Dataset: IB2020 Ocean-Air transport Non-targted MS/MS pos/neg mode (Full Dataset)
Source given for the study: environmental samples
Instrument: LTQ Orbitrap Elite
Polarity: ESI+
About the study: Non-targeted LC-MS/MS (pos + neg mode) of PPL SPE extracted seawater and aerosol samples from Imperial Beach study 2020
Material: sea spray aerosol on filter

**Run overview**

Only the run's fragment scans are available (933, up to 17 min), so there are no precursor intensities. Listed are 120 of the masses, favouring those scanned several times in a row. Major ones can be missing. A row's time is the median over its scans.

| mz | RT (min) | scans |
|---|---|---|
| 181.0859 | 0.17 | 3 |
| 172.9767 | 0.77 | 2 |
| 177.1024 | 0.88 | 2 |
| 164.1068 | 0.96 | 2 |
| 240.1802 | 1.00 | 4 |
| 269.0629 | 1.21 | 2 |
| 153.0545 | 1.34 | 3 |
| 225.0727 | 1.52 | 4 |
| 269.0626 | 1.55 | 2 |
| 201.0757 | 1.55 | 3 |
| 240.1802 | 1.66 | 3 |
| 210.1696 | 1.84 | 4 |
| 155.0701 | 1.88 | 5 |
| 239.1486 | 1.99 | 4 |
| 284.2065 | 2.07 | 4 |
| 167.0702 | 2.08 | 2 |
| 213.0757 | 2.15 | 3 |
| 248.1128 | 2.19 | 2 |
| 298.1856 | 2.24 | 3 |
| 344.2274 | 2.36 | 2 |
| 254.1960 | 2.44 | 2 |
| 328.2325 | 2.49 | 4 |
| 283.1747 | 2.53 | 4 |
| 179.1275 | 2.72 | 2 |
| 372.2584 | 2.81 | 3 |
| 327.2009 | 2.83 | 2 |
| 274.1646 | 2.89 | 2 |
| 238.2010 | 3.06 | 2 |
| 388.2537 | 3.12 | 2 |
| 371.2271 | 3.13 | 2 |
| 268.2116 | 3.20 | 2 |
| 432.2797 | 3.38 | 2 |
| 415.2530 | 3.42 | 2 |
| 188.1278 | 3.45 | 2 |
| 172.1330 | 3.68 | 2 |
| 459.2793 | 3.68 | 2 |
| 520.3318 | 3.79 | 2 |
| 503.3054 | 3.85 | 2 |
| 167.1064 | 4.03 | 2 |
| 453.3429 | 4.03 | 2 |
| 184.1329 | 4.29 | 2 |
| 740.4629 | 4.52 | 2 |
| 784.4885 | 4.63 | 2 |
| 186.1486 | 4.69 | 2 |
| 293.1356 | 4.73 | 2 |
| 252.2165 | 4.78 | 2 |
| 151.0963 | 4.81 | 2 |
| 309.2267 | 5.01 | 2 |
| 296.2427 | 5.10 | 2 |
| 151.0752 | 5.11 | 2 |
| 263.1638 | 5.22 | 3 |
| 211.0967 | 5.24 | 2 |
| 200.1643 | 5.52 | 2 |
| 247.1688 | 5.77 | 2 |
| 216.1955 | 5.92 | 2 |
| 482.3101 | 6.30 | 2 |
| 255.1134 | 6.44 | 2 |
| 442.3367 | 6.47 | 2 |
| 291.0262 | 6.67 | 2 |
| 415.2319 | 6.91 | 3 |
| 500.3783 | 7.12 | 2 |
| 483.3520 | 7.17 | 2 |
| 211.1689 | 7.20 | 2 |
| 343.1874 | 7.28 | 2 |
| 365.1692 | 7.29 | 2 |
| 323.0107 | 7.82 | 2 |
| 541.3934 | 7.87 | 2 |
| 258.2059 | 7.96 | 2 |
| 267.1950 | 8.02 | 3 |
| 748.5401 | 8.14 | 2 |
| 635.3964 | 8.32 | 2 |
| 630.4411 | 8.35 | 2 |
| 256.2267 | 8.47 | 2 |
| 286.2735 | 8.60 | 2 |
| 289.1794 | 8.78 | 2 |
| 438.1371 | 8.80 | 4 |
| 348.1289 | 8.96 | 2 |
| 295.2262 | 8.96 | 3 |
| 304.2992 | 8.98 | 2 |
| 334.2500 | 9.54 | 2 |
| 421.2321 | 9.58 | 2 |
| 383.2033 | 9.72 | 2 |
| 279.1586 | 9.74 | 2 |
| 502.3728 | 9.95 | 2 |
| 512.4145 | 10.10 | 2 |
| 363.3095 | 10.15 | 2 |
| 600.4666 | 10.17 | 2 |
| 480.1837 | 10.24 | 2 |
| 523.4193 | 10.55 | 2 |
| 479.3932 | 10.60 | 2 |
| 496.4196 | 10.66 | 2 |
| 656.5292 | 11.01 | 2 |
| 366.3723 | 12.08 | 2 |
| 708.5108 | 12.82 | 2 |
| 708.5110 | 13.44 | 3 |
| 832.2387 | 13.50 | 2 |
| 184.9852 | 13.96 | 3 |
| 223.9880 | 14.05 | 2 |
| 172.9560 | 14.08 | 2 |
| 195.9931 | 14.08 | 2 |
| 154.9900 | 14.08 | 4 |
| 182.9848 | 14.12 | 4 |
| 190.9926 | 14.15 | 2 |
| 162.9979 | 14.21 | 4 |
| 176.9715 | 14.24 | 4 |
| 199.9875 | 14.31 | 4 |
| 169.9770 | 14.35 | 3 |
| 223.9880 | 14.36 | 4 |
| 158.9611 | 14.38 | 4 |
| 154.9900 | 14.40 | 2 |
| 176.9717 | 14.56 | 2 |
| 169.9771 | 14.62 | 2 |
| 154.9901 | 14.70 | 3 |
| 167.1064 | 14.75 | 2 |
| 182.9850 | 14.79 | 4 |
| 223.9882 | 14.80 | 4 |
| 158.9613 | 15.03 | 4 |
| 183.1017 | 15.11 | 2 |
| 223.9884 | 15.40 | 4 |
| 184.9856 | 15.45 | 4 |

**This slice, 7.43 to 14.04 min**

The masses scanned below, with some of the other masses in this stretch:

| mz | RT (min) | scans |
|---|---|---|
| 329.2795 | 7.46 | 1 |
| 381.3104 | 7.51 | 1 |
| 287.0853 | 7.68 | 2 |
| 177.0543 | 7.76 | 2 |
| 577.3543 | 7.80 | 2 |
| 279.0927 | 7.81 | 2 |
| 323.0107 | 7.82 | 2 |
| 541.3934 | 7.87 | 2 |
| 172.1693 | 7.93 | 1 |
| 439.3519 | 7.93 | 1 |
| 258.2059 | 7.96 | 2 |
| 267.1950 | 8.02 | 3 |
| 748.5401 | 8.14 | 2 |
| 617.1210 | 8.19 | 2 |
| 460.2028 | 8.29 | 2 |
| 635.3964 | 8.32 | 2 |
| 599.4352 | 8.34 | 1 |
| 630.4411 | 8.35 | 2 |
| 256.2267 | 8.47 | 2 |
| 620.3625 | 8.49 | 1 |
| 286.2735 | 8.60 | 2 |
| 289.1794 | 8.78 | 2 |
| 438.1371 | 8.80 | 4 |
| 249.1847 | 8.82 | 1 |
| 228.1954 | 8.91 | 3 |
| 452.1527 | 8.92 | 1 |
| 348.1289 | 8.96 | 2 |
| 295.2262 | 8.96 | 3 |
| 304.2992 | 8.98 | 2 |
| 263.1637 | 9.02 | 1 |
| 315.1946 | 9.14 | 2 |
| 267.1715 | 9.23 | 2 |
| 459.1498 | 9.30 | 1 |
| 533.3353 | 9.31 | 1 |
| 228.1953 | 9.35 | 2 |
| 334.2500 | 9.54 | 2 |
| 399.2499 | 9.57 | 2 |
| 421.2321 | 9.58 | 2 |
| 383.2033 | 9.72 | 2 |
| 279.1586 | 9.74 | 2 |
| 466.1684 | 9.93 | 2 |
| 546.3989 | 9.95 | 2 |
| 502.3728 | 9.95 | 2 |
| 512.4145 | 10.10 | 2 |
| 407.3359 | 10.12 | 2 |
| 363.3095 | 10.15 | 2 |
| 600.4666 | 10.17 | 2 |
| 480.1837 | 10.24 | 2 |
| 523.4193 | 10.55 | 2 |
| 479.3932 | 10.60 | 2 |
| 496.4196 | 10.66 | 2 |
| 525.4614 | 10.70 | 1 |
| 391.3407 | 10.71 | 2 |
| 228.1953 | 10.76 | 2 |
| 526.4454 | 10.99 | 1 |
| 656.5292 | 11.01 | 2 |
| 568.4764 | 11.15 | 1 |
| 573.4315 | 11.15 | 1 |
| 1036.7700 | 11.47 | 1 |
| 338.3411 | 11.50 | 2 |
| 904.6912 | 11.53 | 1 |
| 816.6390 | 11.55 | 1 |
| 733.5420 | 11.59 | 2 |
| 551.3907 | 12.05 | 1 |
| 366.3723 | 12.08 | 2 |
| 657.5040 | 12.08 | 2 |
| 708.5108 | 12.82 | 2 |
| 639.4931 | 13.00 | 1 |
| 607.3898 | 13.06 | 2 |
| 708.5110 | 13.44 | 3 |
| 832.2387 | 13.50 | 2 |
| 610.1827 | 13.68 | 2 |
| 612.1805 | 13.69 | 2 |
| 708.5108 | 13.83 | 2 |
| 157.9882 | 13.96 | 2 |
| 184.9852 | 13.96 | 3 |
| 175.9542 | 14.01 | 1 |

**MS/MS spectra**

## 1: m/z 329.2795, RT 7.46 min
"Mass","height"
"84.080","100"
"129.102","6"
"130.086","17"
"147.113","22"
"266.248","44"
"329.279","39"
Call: Lauroyl Lysine, C18H36N2O3, [M+H]+, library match (level 2). SMILES CCCCCCCCCCCC(=O)NCCCCC(N)C(=O)O Chain, branch and double-bond positions are not determined. Compound class: Organic acids and derivatives > Carboxylic acids and derivatives.
Annotated peaks: m/z 84.080 C5H10N+; m/z 129.102 C6H13N2O+; m/z 130.086 C6H12NO2+ (loss of C12H25NO); m/z 147.113 C6H15N2O2+ (loss of C12H22O); m/z 266.248 C17H32NO+ (loss of CH5NO2); m/z 329.279 C18H37N2O3+ (precursor)

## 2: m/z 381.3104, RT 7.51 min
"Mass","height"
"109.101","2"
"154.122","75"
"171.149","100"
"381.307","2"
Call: Ion formula probably C22H41N2O3+. (p = 0.78).
Annotated peaks: m/z 154.122 C9H16NO+; m/z 171.149 C9H19N2O+; m/z 381.307 C22H41N2O3+ (precursor)

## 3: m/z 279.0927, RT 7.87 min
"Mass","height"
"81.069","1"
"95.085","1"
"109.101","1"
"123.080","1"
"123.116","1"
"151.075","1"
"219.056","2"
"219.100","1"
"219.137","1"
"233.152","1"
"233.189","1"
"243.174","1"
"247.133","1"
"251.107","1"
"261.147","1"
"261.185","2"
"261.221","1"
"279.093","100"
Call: Ion formula probably C18H16OP+. This spectrum alone may not be enough to confirm it.

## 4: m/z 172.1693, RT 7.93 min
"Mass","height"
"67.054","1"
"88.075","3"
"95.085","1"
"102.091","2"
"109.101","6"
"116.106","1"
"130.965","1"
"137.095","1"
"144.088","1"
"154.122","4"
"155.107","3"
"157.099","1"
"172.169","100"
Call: C10H22NO+; most likely C10H21NO as [M+H]+. No structure assigned. (p = 0.95).
Annotated peaks: m/z 67.054 C5H7+; m/z 88.075 C4H10NO+ (loss of C6H12); m/z 95.085 C7H11+; m/z 102.091 C5H12NO+ (loss of C5H10); m/z 109.101 C8H13+; m/z 116.106 C6H14NO+ (loss of C4H8); m/z 172.169 C10H22NO+ (precursor)
Chance of each structure for C10H21NO [M+H]+: Decanamide, CCCCCCCCCC(N)=O (16%); not listed (84%)

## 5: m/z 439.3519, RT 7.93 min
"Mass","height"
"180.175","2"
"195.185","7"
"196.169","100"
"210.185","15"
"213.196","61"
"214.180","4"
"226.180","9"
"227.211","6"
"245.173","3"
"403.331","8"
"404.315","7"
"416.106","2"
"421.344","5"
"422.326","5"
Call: Composition C25H47N2O4+; not identified further. (p = 0.94).
Annotated peaks: m/z 195.185 C12H23N2+; m/z 196.169 C12H22NO+; m/z 210.185 C13H24NO+; m/z 213.196 C12H25N2O+; m/z 226.180 C13H24NO2+; m/z 227.211 C13H27N2O+; m/z 403.331 C25H43N2O2+ (loss of 2 H2O); m/z 404.315 C25H42NO3+ (loss of H2O + NH3); m/z 422.326 C25H44NO4+ (loss of NH3)

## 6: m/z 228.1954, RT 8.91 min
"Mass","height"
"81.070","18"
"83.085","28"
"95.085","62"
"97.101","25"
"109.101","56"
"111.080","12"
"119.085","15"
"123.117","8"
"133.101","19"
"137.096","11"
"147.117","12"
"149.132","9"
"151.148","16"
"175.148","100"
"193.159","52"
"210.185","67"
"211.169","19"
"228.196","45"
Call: Composition C13H26NO2+; not identified further. (p = 1.00). Likely class: Fatty Acyls.
Annotated peaks: m/z 81.070 C6H9+ (loss of C7H17NO2); m/z 83.085 C6H11+ (loss of C7H15NO2); m/z 95.085 C7H11+ (loss of C6H15NO2); m/z 97.101 C7H13+ (loss of C6H13NO2); m/z 109.101 C8H13+ (loss of C5H13NO2); m/z 111.080 C7H11O+ (loss of C6H15NO); m/z 119.085 C9H11+; m/z 123.117 C9H15+ (loss of C4H11NO2); m/z 133.101 C10H13+; m/z 147.117 C11H15+; m/z 149.132 C11H17+; m/z 151.148 C11H19+ (loss of C2H7NO2); m/z 175.148 C13H19+ (loss of 2 H2O + NH3); m/z 193.159 C13H21O+ (loss of H2O + NH3); m/z 210.185 C13H24NO+ (loss of H2O); m/z 211.169 C13H23O2+ (loss of NH3); m/z 228.196 C13H26NO2+ (precursor)

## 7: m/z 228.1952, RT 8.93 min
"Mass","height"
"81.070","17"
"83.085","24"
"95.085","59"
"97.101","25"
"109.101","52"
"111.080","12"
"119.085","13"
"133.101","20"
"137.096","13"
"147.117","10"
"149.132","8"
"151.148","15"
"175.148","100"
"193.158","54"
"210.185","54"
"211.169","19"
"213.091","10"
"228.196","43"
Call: Composition C13H26NO2+; not identified further. (p = 1.00). Likely class: Fatty Acyls.
Annotated peaks: m/z 81.070 C6H9+ (loss of C7H17NO2); m/z 83.085 C6H11+ (loss of C7H15NO2); m/z 95.085 C7H11+ (loss of C6H15NO2); m/z 97.101 C7H13+ (loss of C6H13NO2); m/z 109.101 C8H13+ (loss of C5H13NO2); m/z 111.080 C7H11O+ (loss of C6H15NO); m/z 119.085 C9H11+; m/z 133.101 C10H13+; m/z 147.117 C11H15+; m/z 149.132 C11H17+; m/z 151.148 C11H19+ (loss of C2H7NO2); m/z 175.148 C13H19+ (loss of 2 H2O + NH3); m/z 193.158 C13H21O+ (loss of H2O + NH3); m/z 210.185 C13H24NO+ (loss of H2O); m/z 211.169 C13H23O2+ (loss of NH3); m/z 228.196 C13H26NO2+ (precursor)

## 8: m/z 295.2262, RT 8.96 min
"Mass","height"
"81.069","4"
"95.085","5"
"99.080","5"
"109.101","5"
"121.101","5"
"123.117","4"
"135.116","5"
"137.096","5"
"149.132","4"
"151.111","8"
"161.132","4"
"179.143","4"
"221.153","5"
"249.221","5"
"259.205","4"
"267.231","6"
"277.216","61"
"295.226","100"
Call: C18H31O3+; most likely C18H30O3 as [M+H]+. No structure assigned. (p = 0.99).
Annotated peaks: m/z 81.069 C6H9+; m/z 95.085 C7H11+; m/z 99.080 C6H11O+ (loss of C12H20O2); m/z 109.101 C8H13+ (loss of C10H18O3); m/z 121.101 C9H13+ (loss of C9H18O3); m/z 123.117 C9H15+ (loss of C9H16O3); m/z 135.116 C10H15+ (loss of C8H16O3); m/z 137.096 C9H13O+ (loss of C9H18O2); m/z 149.132 C11H17+ (loss of C7H14O3); m/z 151.111 C10H15O+ (loss of C8H16O2); m/z 161.132 C12H17+ (loss of C6H14O3); m/z 179.143 C12H19O+ (loss of C6H12O2); m/z 221.153 C14H21O2+ (loss of C4H10O); m/z 249.221 C17H29O+ (loss of CH2O2); m/z 259.205 C18H27O+ (loss of 2 H2O); m/z 267.231 C17H31O2+ (loss of CO); m/z 277.216 C18H29O2+ (loss of H2O); m/z 295.226 C18H31O3+ (precursor)

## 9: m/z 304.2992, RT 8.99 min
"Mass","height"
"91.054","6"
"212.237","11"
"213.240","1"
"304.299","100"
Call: [M]+ of C21H38N: Benzododecinium, CCCCCCCCCCCC[N+](C)(C)Cc1ccccc1, or an isomer much like it. (p = 0.97). Likely class: Benzene and substituted derivatives.
Annotated peaks: m/z 91.054 C7H7+; m/z 212.237 C14H30N+ (loss of C7H8); m/z 304.299 C21H38N+ (precursor)

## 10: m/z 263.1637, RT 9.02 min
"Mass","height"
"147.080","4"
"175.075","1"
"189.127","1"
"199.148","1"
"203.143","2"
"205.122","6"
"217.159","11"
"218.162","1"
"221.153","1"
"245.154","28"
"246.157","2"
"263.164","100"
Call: C16H23O3+; most likely C16H22O3 as [M+H]+. No structure assigned. (p = 0.95).
Annotated peaks: m/z 147.080 C10H11O+ (loss of C6H12O2); m/z 203.143 C14H19O+ (loss of C2H4O2); m/z 205.122 C13H17O2+ (loss of C3H6O); m/z 217.159 C15H21O+ (loss of CH2O2); m/z 245.154 C16H21O2+ (loss of H2O); m/z 263.164 C16H23O3+ (precursor)

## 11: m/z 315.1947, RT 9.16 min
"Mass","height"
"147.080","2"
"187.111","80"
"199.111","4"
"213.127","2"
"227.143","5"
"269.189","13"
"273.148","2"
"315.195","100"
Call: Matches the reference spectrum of 1,4a-dimethyl-9-oxo-7-propan-2-yl-3,4,10,10a-tetrahydro-2H-phenanthrene-1-carboxylic acid. Formula C20H26O3, ion [M+H]+, structure CC(C)c1ccc2c(c1)C(=O)CC1C(C)(C(=O)O)CCCC21C.
Annotated peaks: m/z 147.080 C10H11O+ (loss of C10H16O2); m/z 187.111 C13H15O+ (loss of C7H12O2); m/z 199.111 C14H15O+ (loss of C6H12O2); m/z 213.127 C15H17O+ (loss of C5H10O2); m/z 227.143 C16H19O+ (loss of C4H8O2); m/z 269.189 C19H25O+ (loss of CH2O2); m/z 273.148 C17H21O3+ (loss of C3H6); m/z 315.195 C20H27O3+ (precursor)

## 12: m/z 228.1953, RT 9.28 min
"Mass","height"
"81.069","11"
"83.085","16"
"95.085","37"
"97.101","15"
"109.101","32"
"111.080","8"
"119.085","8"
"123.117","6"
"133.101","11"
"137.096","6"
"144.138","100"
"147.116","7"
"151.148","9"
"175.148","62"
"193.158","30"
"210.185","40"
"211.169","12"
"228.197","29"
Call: Composition C13H26NO2+; not identified further. (p = 1.00). Likely class: Fatty Acyls.
Annotated peaks: m/z 81.069 C6H9+ (loss of C7H17NO2); m/z 83.085 C6H11+ (loss of C7H15NO2); m/z 95.085 C7H11+ (loss of C6H15NO2); m/z 97.101 C7H13+ (loss of C6H13NO2); m/z 109.101 C8H13+ (loss of C5H13NO2); m/z 111.080 C7H11O+ (loss of C6H15NO); m/z 119.085 C9H11+; m/z 123.117 C9H15+ (loss of C4H11NO2); m/z 133.101 C10H13+; m/z 144.138 C8H18NO+ (loss of C5H8O); m/z 147.116 C11H15+; m/z 151.148 C11H19+ (loss of C2H7NO2); m/z 175.148 C13H19+ (loss of 2 H2O + NH3); m/z 193.158 C13H21O+ (loss of H2O + NH3); m/z 210.185 C13H24NO+ (loss of H2O); m/z 211.169 C13H23O2+ (loss of NH3); m/z 228.197 C13H26NO2+ (precursor)

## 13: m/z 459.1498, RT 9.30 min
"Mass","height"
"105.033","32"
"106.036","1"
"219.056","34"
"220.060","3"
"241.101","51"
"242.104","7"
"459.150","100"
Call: Tentative formulas, best first: C21H23N4O8+, score 0.42.

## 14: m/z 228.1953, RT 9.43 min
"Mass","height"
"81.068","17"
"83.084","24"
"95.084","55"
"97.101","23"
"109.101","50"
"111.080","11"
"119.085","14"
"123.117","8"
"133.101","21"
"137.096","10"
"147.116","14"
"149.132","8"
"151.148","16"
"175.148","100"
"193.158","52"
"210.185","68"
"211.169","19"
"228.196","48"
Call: Composition C13H26NO2+; not identified further. (p = 1.00). Likely class: Fatty Acyls.
Annotated peaks: m/z 97.101 C7H13+ (loss of C6H13NO2); m/z 109.101 C8H13+ (loss of C5H13NO2); m/z 111.080 C7H11O+ (loss of C6H15NO); m/z 119.085 C9H11+; m/z 123.117 C9H15+ (loss of C4H11NO2); m/z 133.101 C10H13+; m/z 147.116 C11H15+; m/z 149.132 C11H17+; m/z 151.148 C11H19+ (loss of C2H7NO2); m/z 175.148 C13H19+ (loss of 2 H2O + NH3); m/z 193.158 C13H21O+ (loss of H2O + NH3); m/z 210.185 C13H24NO+ (loss of H2O); m/z 211.169 C13H23O2+ (loss of NH3); m/z 228.196 C13H26NO2+ (precursor)

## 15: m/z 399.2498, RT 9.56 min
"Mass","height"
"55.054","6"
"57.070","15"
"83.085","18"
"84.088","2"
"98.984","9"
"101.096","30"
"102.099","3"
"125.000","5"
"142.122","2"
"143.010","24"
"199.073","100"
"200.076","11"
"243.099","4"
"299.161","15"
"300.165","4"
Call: Level 2: Tri(butoxyethyl)phosphate | C18H39O7P | [M+H]+ | CCCCOCCOP(=O)(OCCOCCCC)OCCOCCCC.
Annotated peaks: m/z 57.070 C4H9+; m/z 83.085 C6H11+; m/z 98.984 H4O4P+; m/z 101.096 C6H13O+; m/z 125.000 C2H6O4P+; m/z 143.010 C2H8O5P+; m/z 199.073 C6H16O5P+; m/z 243.099 C8H20O6P+ (loss of C10H20O); m/z 299.161 C12H28O6P+ (loss of C6H12O)

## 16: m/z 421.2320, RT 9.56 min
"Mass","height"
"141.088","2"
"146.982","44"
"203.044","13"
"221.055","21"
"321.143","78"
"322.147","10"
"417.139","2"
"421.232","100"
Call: Appears at about the same time as scan 15, and the two masses fit one molecule, C18H39O7P, as [M+H]+ there and [M+Na]+ here. So this ion is probably C18H39NaO7P+.
Annotated peaks: m/z 146.982 C2H5NaO4P+; m/z 203.044 C6H13NaO4P+; m/z 221.055 C6H15NaO5P+; m/z 321.143 C12H27NaO6P+ (loss of C6H12O); m/z 421.232 C18H39NaO7P+ (precursor)
Chance of each structure for C18H39O7P [M+Na]+: Tri(butoxyethyl)phosphate, CCCCOCCOP(=O)(OCCOCCCC)OCCOCCCC (17%); not listed (83%)

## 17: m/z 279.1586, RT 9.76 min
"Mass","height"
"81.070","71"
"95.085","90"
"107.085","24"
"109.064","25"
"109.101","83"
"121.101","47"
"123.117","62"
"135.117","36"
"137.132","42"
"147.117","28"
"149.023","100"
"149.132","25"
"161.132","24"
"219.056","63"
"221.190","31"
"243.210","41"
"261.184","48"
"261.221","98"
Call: C16H23O4+; most likely C16H22O4 as [M+H]+. No structure assigned. (p = 0.92).
Annotated peaks: m/z 81.070 C6H9+ (loss of C10H14O4); m/z 95.085 C7H11+ (loss of C9H12O4); m/z 107.085 C8H11+ (loss of C8H12O4); m/z 109.064 C7H9O+ (loss of C9H14O3); m/z 109.101 C8H13+ (loss of C8H10O4); m/z 121.101 C9H13+ (loss of C7H10O4); m/z 123.117 C9H15+ (loss of C7H8O4); m/z 135.117 C10H15+ (loss of C6H8O4); m/z 137.132 C10H17+ (loss of C6H6O4); m/z 147.117 C11H15+ (loss of C5H8O4); m/z 149.023 C8H5O3+ (loss of C8H18O); m/z 149.132 C11H17+ (loss of C5H6O4); m/z 161.132 C12H17+ (loss of C4H6O4)

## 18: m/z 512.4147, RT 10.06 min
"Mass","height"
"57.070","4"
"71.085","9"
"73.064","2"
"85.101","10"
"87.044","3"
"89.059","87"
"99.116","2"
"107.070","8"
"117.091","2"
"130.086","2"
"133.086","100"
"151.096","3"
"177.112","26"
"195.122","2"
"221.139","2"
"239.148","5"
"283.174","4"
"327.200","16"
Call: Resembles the [M+NH4]+ spectrum of Polidocanol (CCCCCCCCCCCCOCCOCCOCCOCCOCCOCCOCCOCCOCCO, m/z 600.4681); the precursor differs by -C4H8O2. 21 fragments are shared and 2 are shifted. Likely C26H54O8, observed as [M+NH4]+. The formula is firmer than the structure.
Annotated peaks: m/z 57.070 C4H9+; m/z 71.085 C5H11+; m/z 73.064 C4H9O+; m/z 85.101 C6H13+; m/z 87.044 C4H7O2+; m/z 89.059 C4H9O2+; m/z 99.116 C7H15+; m/z 107.070 C4H11O3+; m/z 117.091 C6H13O2+; m/z 133.086 C6H13O3+; m/z 151.096 C6H15O4+; m/z 177.112 C8H17O4+; m/z 195.122 C8H19O5+; m/z 221.139 C10H21O5+; m/z 239.148 C10H23O6+; m/z 283.174 C12H27O7+; m/z 327.200 C14H31O8+ (loss of C12H27N)

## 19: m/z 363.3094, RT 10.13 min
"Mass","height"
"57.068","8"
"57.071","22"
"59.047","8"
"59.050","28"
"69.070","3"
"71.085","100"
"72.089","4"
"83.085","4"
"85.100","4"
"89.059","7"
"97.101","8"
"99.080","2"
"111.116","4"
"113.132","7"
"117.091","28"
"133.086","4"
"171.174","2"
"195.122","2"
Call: C20H43O5+; most likely C20H42O5 as [M+H]+. No structure assigned. (p = 0.99). Likely class: Organooxygen compounds.
Annotated peaks: m/z 57.071 C4H9+; m/z 59.050 C3H7O+; m/z 71.085 C5H11+; m/z 83.085 C6H11+; m/z 85.100 C6H13+; m/z 97.101 C7H13+; m/z 111.116 C8H15+; m/z 113.132 C8H17+; m/z 117.091 C6H13O2+
Chance of each structure for C20H42O5 [M+H]+: CCCCC(CC)COCC(C)OCC(C)OCC(C)OCC(C)O (24%); CCCCCCCCOCC(C)OCC(C)OCC(C)OCC(C)O (18%); CCCCC(CC)COC(C)COC(C)COC(C)COC(C)CO (6%); 3,6,9,12-Tetraoxatetracosan-1-ol, CCCCCCCCCCCCOCCOCCOCCOCCO (6%); 2-[2-[2-(2-octoxypropoxy)propoxy]propoxy]propan-1-ol, CCCCCCCCOC(C)COC(C)COC(C)COC(C)CO (5%); not listed (41%)

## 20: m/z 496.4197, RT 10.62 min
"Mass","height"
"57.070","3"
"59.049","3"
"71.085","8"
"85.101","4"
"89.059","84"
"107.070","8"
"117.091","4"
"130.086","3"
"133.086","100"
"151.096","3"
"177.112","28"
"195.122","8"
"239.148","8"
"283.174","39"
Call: C26H58NO7+; most likely C26H54O7 as [M+NH4]+. No structure assigned. (p = 0.90). Likely class: Organooxygen compounds.
Annotated peaks: m/z 71.085 C5H11+; m/z 107.070 C4H11O3+; m/z 117.091 C6H13O2+; m/z 195.122 C8H19O5+; m/z 239.148 C10H23O6+; m/z 283.174 C12H27O7+

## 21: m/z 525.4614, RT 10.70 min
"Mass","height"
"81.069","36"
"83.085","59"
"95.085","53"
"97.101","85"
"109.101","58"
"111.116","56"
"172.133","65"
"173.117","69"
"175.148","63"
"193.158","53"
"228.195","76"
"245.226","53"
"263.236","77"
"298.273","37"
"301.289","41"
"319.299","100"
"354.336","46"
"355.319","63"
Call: The ion at 263.236 would be the monomer if this is a proton-bound dimer. Small ions: 173.117 C9H17O3+, 172.133 C9H18NO2+, 111.116 C8H15+, 109.101 C8H13+, 97.101 C7H13+, 95.085 C7H11+, 83.085 C6H11+, 81.069 C6H9+.

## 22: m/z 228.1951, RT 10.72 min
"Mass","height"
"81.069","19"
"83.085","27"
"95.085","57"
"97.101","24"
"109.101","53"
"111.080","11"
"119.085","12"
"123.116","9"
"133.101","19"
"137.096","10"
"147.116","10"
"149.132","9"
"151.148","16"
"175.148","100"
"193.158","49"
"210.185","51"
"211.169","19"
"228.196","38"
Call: Composition C13H26NO2+; not identified further. (p = 1.00). Likely class: Fatty Acyls.
Annotated peaks: m/z 81.069 C6H9+ (loss of C7H17NO2); m/z 83.085 C6H11+ (loss of C7H15NO2); m/z 95.085 C7H11+ (loss of C6H15NO2); m/z 97.101 C7H13+ (loss of C6H13NO2); m/z 109.101 C8H13+ (loss of C5H13NO2); m/z 111.080 C7H11O+ (loss of C6H15NO); m/z 119.085 C9H11+; m/z 123.116 C9H15+ (loss of C4H11NO2); m/z 133.101 C10H13+; m/z 147.116 C11H15+; m/z 149.132 C11H17+; m/z 151.148 C11H19+ (loss of C2H7NO2); m/z 175.148 C13H19+ (loss of 2 H2O + NH3); m/z 193.158 C13H21O+ (loss of H2O + NH3); m/z 210.185 C13H24NO+ (loss of H2O); m/z 211.169 C13H23O2+ (loss of NH3); m/z 228.196 C13H26NO2+ (precursor)

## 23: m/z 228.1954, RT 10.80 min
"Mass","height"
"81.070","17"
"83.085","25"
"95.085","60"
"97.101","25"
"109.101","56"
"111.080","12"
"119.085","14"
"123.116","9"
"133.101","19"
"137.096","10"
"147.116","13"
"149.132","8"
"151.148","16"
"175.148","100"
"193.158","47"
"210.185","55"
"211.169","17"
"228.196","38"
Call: Composition C13H26NO2+; not identified further. (p = 1.00).
Annotated peaks: m/z 81.070 C6H9+ (loss of C7H17NO2); m/z 83.085 C6H11+ (loss of C7H15NO2); m/z 95.085 C7H11+ (loss of C6H15NO2); m/z 97.101 C7H13+ (loss of C6H13NO2); m/z 109.101 C8H13+ (loss of C5H13NO2); m/z 111.080 C7H11O+ (loss of C6H15NO); m/z 119.085 C9H11+; m/z 123.116 C9H15+ (loss of C4H11NO2); m/z 133.101 C10H13+; m/z 147.116 C11H15+; m/z 149.132 C11H17+; m/z 151.148 C11H19+ (loss of C2H7NO2); m/z 175.148 C13H19+ (loss of 2 H2O + NH3); m/z 193.158 C13H21O+ (loss of H2O + NH3); m/z 210.185 C13H24NO+ (loss of H2O); m/z 211.169 C13H23O2+ (loss of NH3); m/z 228.196 C13H26NO2+ (precursor)

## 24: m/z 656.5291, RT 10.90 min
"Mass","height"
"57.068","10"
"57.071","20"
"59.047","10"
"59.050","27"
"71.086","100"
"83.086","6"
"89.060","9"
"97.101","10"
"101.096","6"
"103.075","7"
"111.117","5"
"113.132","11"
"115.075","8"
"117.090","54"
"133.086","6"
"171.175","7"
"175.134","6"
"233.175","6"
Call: C34H74NO10+; most likely C34H70O10 as [M+NH4]+. No structure assigned. (p = 0.95). Likely class: Organooxygen compounds.
Annotated peaks: m/z 57.071 C4H9+; m/z 59.050 C3H7O+; m/z 71.086 C5H11+; m/z 83.086 C6H11+; m/z 97.101 C7H13+; m/z 101.096 C6H13O+; m/z 103.075 C5H11O2+; m/z 111.117 C8H15+; m/z 113.132 C8H17+; m/z 115.075 C6H11O2+; m/z 117.090 C6H13O2+; m/z 171.175 C11H23O+; m/z 233.175 C12H25O4+

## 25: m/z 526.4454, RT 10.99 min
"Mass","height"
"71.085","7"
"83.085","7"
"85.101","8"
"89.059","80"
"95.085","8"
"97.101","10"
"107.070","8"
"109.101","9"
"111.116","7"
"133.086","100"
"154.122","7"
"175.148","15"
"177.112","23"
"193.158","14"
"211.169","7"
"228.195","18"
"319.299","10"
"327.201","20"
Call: Ion formula probably C31H60NO5+. This spectrum alone may not be enough to confirm it. (p = 0.62).
Annotated peaks: m/z 71.085 C5H11+; m/z 83.085 C6H11+; m/z 85.101 C6H13+; m/z 95.085 C7H11+; m/z 97.101 C7H13+; m/z 107.070 C4H11O3+; m/z 109.101 C8H13+; m/z 111.116 C8H15+; m/z 154.122 C9H16NO+; m/z 175.148 C13H19+; m/z 193.158 C13H21O+; m/z 211.169 C13H23O2+; m/z 228.195 C13H26NO2+; m/z 319.299 C22H39O+

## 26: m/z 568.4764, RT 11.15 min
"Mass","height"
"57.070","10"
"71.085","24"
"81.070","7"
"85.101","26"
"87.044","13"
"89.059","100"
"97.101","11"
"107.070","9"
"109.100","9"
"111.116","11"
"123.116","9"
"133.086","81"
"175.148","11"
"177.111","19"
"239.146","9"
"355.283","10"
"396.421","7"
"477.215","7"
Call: [M+NH4]+ of C30H62O8; a weak lead is CCCCCCCCCCCCCCCCOCCOCCOCCOCCOCCOCCOCCO or something close to it. (p = 0.61). Likely class: Organooxygen compounds.
Annotated peaks: m/z 57.070 C4H9+; m/z 71.085 C5H11+; m/z 81.070 C6H9+; m/z 85.101 C6H13+; m/z 87.044 C4H7O2+; m/z 97.101 C7H13+; m/z 107.070 C4H11O3+; m/z 109.100 C8H13+; m/z 111.116 C8H15+; m/z 123.116 C9H15+; m/z 175.148 C13H19+

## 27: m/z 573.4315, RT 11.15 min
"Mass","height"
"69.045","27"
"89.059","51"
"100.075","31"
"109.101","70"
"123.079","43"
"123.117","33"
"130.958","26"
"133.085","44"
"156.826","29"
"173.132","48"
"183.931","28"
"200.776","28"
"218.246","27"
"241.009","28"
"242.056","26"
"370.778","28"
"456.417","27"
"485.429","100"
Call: Elutes with scan 26, and the two masses fit one molecule, C30H62O8, as [M+NH4]+ there and [M+Na]+ here. So this ion is probably C30H62NaO8+.

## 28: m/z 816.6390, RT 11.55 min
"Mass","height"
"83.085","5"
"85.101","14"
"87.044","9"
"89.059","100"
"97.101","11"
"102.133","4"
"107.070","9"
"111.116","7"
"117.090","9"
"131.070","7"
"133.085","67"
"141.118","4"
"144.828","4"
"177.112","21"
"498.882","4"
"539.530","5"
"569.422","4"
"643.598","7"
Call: C42H90NO13+; most likely C42H86O13 as [M+NH4]+. No structure assigned. (p = 0.90). Likely class: Organooxygen compounds.
Annotated peaks: m/z 83.085 C6H11+; m/z 85.101 C6H13+; m/z 87.044 C4H7O2+; m/z 89.059 C4H9O2+; m/z 97.101 C7H13+; m/z 107.070 C4H11O3+; m/z 111.116 C8H15+; m/z 117.090 C6H13O2+; m/z 131.070 C6H11O3+; m/z 133.085 C6H13O3+; m/z 177.112 C8H17O4+
Chance of each structure for C42H86O13 [M+NH4]+: CCCCCCCCCCCCCCCCCCOCCOCCOCCOCCOCCOCCOCCOCCOCCOCCOCCOCCO (49%); not listed (51%)

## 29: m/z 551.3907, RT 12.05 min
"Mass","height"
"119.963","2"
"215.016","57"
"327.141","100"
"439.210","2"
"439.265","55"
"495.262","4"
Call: C30H56NaO7+; most likely C30H56O7 as [M+Na]+. No structure assigned. (p = 0.83).
Annotated peaks: m/z 215.016 C6H8NaO7+; m/z 327.141 C14H24NaO7+; m/z 439.265 C22H40NaO7+ (loss of C8H16)
Chance of each structure for C30H56O7 [M+Na]+: tris(2-ethylhexyl) 2-hydroxypropane-1,2,3-tricarboxylate, CCCCC(CC)COC(=O)CC(O)(CC(=O)OCC(CC)CCCC)C(=O)OCC(CC)CCCC (10%); trioctan-3-yl 2-hydroxypropane-1,2,3-tricarboxylate, CCCCCC(CC)OC(=O)CC(O)(CC(=O)OC(CC)CCCCC)C(=O)OC(CC)CCCCC (7%); CC(C)(C)CC(C)(C)OC(=O)CC(O)(CC(=O)OC(C)(C)CC(C)(C)C)C(=O)OC(C)(C)CC(C)(C)C (6%); trioctan-4-yl 2-hydroxypropane-1,2,3-tricarboxylate, CCCCC(CCC)OC(=O)CC(O)(CC(=O)OC(CCC)CCCC)C(=O)OC(CCC)CCCC (5%); trioctan-2-yl 2-hydroxypropane-1,2,3-tricarboxylate, CCCCCCC(C)OC(=O)CC(O)(CC(=O)OC(C)CCCCCC)C(=O)OC(C)CCCCCC (4%); not listed (68%)

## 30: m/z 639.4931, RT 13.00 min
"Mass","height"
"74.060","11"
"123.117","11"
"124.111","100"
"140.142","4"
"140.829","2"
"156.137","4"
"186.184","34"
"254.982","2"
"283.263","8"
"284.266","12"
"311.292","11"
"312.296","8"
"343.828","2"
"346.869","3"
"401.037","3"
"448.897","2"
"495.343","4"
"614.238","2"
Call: Small ions: 124.111 C8H14N+, 123.117 C9H15+, 74.060 C3H8NO+. Tentative formulas, best first: C36H67N2O7+, score 0.45.

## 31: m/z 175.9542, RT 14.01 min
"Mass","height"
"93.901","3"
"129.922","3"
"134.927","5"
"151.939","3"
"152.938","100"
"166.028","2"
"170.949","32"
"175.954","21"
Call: Likely inorganic or metal-containing ion. (p = 0.80)

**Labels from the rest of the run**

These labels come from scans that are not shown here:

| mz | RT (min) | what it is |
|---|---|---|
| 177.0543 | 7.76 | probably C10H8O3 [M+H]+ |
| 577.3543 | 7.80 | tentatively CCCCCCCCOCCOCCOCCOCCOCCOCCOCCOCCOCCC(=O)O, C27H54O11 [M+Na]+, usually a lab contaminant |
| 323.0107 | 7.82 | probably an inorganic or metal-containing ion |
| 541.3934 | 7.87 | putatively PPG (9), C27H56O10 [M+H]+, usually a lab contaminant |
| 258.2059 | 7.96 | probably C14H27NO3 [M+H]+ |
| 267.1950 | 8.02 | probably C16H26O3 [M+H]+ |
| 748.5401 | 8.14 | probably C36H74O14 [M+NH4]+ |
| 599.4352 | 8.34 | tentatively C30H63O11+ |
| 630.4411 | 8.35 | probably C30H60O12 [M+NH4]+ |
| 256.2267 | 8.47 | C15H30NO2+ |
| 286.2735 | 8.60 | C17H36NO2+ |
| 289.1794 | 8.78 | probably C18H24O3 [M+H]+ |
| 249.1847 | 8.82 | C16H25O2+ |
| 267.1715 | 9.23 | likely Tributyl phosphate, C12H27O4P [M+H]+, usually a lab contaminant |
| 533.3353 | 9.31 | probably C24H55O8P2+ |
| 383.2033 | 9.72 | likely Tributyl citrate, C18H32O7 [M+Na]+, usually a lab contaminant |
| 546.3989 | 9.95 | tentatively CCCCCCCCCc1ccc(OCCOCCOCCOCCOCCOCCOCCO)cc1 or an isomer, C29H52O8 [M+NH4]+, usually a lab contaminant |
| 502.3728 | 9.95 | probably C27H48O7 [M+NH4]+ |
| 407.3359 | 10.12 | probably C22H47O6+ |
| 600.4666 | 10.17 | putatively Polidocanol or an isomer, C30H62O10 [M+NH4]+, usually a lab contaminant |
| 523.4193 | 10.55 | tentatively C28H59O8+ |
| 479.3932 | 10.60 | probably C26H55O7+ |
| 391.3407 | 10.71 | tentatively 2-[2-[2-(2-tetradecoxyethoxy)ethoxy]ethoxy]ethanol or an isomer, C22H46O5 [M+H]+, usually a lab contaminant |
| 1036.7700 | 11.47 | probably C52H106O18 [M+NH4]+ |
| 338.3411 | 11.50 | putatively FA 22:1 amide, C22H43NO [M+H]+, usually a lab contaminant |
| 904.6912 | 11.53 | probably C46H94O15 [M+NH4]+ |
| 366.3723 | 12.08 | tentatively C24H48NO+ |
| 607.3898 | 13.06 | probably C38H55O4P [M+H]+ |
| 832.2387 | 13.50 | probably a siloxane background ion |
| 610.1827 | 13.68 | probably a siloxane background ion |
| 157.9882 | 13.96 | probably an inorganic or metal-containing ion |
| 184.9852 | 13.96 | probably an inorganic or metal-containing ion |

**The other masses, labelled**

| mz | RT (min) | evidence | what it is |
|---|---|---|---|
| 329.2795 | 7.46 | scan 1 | putatively Lauroyl Lysine or an isomer, C18H36N2O3 [M+H]+ |
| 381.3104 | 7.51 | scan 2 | tentatively C22H41N2O3+ |
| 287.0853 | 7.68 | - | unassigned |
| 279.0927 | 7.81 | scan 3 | tentatively C18H16OP+ |
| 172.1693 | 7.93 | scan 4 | probably C10H21NO [M+H]+ |
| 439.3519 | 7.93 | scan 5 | C25H47N2O4+ |
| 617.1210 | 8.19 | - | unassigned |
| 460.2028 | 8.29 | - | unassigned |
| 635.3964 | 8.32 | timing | probably [M+Na]+ of the molecule that gives 630.4411 (C30H60O12) |
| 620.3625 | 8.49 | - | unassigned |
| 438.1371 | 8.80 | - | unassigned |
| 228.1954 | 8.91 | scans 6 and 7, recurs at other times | C13H26NO2+ (perhaps background, or a peak's tail) |
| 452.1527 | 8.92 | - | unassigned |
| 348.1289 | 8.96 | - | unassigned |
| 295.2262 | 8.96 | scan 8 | probably C18H30O3 [M+H]+ |
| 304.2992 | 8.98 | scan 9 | Benzododecinium or an isomer, C21H38N [M]+, usually a lab contaminant |
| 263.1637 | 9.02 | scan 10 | probably C16H22O3 [M+H]+ |
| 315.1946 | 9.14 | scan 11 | putatively 1,4a-dimethyl-9-oxo-7-propan-2-yl-3,4,10,10a-tetrahydro-2H-phenanthrene-1-carboxylic acid, C20H26O3 [M+H]+ |
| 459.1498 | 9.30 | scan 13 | unassigned |
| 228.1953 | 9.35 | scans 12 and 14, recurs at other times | C13H26NO2+ (perhaps background, or a peak's tail) |
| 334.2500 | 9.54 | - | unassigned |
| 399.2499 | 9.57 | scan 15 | putatively Tri(butoxyethyl)phosphate, C18H39O7P [M+H]+, usually a lab contaminant |
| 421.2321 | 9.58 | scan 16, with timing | probably [M+Na]+ of the molecule that gives 399.2499 (putatively Tri(butoxyethyl)phosphate), usually a lab contaminant |
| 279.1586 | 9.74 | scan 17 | probably C16H22O4 [M+H]+ |
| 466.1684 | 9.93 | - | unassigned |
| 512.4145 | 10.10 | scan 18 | probably C26H54O8 [M+NH4]+ |
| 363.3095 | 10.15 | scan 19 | probably C20H42O5 [M+H]+ |
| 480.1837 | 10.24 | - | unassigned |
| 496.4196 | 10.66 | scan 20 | probably C26H54O7 [M+NH4]+ |
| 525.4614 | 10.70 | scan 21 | unassigned |
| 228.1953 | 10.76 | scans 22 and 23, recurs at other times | C13H26NO2+ (perhaps background, or a peak's tail) |
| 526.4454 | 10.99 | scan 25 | tentatively C31H60NO5+ |
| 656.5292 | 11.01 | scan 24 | probably C34H70O10 [M+NH4]+ |
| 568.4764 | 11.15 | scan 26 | tentatively CCCCCCCCCCCCCCCCOCCOCCOCCOCCOCCOCCOCCO or an isomer, C30H62O8 [M+NH4]+, usually a lab contaminant |
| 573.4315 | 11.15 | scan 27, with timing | probably [M+Na]+ of the molecule that gives 568.4764 (tentatively CCCCCCCCCCCCCCCCOCCOCCOCCOCCOCCOCCOCCO or an isomer), usually a lab contaminant |
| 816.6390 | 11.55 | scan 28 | probably C42H86O13 [M+NH4]+ |
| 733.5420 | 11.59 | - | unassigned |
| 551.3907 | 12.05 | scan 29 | probably C30H56O7 [M+Na]+ |
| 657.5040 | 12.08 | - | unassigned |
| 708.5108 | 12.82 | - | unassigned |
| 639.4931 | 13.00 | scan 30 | unassigned |
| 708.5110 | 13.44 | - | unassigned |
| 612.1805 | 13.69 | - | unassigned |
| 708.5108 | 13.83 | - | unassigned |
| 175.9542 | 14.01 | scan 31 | probably an inorganic or metal-containing ion |

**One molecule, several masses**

- At 8.35 min, 2 masses probably come from one molecule, C30H60O12: 630.4411 [M+NH4]+ and 635.3964 [M+Na]+.
- At 9.57 min, 2 masses probably come from one molecule, putatively Tri(butoxyethyl)phosphate (C18H39O7P), usually a lab contaminant: 399.2499 [M+H]+ and 421.2321 [M+Na]+.
- At 11.15 min, 2 masses probably come from one molecule, tentatively CCCCCCCCCCCCCCCCOCCOCCOCCOCCOCCOCCOCCO or an isomer (C30H62O8), usually a lab contaminant: 568.4764 [M+NH4]+ and 573.4315 [M+Na]+.